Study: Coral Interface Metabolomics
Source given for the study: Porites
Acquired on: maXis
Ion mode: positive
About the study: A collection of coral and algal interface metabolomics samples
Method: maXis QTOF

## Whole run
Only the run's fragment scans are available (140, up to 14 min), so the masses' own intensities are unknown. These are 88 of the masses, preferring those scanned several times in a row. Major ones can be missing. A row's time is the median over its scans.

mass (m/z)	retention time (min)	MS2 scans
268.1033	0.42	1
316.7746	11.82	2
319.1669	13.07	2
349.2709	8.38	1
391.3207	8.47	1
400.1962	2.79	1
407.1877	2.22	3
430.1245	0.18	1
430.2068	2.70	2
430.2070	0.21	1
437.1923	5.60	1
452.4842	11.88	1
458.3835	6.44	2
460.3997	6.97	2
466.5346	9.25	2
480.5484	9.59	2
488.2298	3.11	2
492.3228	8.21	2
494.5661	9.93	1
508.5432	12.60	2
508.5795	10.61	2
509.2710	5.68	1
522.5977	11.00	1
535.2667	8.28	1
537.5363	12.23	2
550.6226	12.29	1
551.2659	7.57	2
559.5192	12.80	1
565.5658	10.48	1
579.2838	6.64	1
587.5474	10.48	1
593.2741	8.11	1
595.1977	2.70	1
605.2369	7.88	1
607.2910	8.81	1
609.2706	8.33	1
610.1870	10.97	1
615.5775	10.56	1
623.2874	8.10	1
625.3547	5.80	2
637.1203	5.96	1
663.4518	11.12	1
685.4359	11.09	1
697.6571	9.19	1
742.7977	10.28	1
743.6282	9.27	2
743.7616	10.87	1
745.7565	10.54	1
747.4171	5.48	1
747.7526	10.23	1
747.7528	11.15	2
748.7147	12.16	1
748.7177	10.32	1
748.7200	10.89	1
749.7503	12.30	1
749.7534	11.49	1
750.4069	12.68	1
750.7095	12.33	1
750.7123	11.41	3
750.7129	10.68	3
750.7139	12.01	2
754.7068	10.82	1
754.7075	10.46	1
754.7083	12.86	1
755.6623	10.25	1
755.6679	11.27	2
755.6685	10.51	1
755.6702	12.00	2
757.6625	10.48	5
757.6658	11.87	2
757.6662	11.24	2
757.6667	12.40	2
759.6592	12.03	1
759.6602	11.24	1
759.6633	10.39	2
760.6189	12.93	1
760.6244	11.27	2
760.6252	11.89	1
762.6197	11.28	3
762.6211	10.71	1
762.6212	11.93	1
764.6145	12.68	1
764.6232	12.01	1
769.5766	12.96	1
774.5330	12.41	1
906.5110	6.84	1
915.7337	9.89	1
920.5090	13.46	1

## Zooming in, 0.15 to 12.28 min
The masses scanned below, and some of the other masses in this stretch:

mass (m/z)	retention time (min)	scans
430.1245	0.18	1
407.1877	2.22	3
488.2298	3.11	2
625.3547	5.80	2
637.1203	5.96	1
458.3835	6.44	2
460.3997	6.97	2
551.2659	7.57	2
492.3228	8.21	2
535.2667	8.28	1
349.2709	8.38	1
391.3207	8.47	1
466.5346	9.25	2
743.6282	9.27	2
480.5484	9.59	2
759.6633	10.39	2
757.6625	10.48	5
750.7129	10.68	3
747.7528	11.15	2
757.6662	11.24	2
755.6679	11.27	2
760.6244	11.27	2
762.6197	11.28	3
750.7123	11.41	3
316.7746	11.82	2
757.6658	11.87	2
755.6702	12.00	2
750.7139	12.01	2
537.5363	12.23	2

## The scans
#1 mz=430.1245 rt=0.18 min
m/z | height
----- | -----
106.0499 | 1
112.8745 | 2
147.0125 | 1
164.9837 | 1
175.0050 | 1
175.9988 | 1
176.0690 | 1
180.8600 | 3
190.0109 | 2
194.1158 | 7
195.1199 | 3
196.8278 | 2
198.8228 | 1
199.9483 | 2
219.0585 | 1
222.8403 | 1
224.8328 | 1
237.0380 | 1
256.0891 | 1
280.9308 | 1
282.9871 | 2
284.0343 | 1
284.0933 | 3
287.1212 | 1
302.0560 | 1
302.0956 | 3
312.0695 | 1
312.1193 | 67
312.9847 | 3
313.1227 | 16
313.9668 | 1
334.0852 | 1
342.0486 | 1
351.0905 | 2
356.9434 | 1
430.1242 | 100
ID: Ranked ion formulas (unconfirmed): C15H25N3NaO8S+ 0.10.

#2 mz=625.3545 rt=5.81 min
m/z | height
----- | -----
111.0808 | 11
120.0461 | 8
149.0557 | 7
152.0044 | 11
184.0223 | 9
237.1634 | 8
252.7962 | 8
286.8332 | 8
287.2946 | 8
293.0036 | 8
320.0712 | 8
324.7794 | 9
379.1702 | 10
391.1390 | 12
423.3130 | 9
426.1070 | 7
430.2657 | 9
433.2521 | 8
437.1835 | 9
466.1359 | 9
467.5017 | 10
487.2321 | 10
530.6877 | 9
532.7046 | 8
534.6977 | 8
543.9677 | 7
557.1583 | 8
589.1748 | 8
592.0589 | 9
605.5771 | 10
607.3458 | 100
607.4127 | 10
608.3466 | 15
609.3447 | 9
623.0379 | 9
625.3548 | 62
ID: Precursor loses H2O to 607.3458. By mass alone: 111.0808 C7H11O+.

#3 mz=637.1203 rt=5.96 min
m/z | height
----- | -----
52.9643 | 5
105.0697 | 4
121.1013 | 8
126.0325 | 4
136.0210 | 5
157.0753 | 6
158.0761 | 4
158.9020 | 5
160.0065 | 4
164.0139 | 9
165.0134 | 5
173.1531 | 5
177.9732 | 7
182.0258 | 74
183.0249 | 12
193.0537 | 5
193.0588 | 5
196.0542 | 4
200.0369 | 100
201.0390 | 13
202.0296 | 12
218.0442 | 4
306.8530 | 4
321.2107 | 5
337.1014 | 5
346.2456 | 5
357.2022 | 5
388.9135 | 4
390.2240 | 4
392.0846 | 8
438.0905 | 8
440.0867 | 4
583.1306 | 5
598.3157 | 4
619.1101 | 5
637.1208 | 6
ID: By mass alone: 157.0753 C10H9N2+, 121.1013 C9H13+.

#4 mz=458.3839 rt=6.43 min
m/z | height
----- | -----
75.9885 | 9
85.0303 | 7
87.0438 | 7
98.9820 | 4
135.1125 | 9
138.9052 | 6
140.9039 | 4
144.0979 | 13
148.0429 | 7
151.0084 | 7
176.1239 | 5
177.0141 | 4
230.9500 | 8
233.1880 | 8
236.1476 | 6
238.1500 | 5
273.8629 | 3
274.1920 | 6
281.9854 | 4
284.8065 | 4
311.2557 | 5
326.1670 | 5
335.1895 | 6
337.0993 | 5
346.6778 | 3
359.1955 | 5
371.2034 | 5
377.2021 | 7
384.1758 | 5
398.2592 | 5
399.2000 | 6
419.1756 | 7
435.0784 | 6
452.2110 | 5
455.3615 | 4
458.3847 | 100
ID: By mass alone: 135.1125 C5H15N2O2+, 87.0438 C4H7O2+.

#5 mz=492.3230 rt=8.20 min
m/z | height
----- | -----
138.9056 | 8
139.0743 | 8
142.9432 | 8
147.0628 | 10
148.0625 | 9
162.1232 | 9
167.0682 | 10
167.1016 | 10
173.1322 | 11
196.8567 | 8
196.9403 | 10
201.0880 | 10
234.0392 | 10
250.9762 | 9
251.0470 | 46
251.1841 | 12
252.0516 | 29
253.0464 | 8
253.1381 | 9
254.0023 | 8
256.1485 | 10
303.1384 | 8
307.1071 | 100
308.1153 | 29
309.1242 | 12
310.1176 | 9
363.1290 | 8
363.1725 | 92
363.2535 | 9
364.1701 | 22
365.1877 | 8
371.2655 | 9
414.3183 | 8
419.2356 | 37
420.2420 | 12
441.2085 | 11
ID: Ion formula probably C30H42N3O3+. A better scan would help confirm this.

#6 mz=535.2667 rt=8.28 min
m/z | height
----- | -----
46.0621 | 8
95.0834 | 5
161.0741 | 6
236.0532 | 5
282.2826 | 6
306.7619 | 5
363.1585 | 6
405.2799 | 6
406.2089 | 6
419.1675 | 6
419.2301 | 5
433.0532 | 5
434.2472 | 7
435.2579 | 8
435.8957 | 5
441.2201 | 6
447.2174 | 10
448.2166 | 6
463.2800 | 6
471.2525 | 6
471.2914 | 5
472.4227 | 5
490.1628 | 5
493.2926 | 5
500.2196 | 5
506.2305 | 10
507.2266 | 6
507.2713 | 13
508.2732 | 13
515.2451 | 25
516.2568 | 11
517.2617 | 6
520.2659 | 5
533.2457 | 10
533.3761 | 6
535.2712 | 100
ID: Precursor loses CO to 507.2713, CH2O2 + H2O to 471.2525.

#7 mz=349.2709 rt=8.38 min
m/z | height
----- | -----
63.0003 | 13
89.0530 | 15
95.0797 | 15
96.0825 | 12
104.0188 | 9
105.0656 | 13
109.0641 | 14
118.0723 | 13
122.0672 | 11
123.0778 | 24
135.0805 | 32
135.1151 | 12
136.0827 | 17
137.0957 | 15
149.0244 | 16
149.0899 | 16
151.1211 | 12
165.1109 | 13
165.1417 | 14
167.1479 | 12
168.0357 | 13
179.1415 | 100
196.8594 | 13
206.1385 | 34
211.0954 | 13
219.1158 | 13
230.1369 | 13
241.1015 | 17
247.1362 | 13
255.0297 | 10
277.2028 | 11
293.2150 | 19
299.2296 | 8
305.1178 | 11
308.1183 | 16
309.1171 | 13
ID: By mass alone: 135.0805 C9H11O+, 105.0656 C3H9N2O2+.

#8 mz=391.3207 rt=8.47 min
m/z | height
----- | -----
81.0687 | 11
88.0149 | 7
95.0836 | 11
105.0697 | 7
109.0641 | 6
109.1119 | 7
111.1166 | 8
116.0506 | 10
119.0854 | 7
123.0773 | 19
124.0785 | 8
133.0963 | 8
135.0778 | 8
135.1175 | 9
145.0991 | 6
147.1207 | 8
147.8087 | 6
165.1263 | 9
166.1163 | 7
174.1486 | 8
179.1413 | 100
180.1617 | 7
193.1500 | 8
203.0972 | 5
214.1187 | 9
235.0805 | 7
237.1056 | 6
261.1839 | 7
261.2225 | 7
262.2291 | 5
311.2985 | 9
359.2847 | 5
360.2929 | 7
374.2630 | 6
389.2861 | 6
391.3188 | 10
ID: Assigned ions: 261.2225 C18H29O+, 135.1175 C10H15+, 111.1166 C8H15+. Ion formula probably C25H43O3+.

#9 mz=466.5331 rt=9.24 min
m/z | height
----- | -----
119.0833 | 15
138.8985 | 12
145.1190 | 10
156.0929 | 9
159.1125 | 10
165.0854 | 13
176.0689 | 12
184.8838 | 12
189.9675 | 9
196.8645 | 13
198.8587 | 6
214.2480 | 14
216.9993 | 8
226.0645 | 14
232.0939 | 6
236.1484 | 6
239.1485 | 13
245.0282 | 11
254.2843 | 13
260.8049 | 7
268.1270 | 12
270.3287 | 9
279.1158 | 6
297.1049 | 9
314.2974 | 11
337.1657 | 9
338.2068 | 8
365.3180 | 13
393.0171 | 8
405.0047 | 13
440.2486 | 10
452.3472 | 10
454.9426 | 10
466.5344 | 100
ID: Ion formula probably C32H68N+. A better scan would help confirm this. Some main peaks are unassigned, so the spectrum may be mixed.

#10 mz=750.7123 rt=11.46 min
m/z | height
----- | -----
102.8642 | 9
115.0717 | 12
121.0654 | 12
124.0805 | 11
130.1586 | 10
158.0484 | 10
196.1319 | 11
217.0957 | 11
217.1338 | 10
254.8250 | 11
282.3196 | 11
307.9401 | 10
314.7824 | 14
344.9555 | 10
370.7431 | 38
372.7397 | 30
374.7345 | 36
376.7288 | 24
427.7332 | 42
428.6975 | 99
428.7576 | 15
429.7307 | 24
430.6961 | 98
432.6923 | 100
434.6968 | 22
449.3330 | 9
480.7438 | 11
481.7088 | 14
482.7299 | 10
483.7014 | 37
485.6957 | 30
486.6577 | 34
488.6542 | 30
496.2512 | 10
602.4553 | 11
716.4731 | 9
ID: By mass alone: 130.1586 C8H20N+, 121.0654 C8H9O+.

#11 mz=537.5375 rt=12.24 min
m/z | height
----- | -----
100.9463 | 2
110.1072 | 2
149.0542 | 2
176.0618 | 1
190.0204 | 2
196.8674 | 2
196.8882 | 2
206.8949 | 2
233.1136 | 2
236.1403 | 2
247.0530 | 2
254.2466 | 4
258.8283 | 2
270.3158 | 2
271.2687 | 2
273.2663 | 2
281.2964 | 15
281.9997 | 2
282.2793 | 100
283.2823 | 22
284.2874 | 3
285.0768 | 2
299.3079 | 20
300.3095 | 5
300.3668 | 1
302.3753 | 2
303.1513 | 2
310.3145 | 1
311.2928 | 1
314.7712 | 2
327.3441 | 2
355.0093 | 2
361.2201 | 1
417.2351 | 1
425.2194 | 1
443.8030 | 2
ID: Ion formula probably C34H69N2O2+. A better scan would help confirm this. (p = 0.77).
Structure candidates for C34H68N2O2 [M+H]+, most likely first:
N-[2-(hexadecanoylamino)ethyl]hexadecanamide, CCCCCCCCCCCCCCCC(=O)NCCNC(=O)CCCCCCCCCCCCCCC: 0.22
2-hexyl-N-[2-(2-hexyldecanoylamino)ethyl]decanamide, CCCCCCCCC(CCCCCC)C(=O)NCCNC(=O)C(CCCCCC)CCCCCCCC: 0.03
none of these: 0.75

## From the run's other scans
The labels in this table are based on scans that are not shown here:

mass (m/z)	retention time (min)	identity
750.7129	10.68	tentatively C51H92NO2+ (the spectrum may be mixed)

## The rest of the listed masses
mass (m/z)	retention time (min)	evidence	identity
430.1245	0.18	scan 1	unassigned
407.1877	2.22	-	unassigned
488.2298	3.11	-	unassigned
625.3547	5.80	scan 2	unassigned
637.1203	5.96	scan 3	unassigned
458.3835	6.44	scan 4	unassigned
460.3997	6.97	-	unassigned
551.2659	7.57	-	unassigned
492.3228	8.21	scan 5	tentatively C30H42N3O3+
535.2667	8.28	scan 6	unassigned
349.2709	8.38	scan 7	unassigned
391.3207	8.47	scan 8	tentatively C25H43O3+
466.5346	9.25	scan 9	tentatively C32H68N+ (the spectrum may be mixed)
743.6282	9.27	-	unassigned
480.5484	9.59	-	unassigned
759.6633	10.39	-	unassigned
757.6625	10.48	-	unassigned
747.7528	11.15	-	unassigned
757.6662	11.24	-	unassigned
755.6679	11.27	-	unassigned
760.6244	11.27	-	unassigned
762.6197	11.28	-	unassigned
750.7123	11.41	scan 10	unassigned
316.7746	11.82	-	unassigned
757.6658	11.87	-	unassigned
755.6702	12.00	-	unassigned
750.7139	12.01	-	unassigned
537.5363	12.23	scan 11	tentatively C34H69N2O2+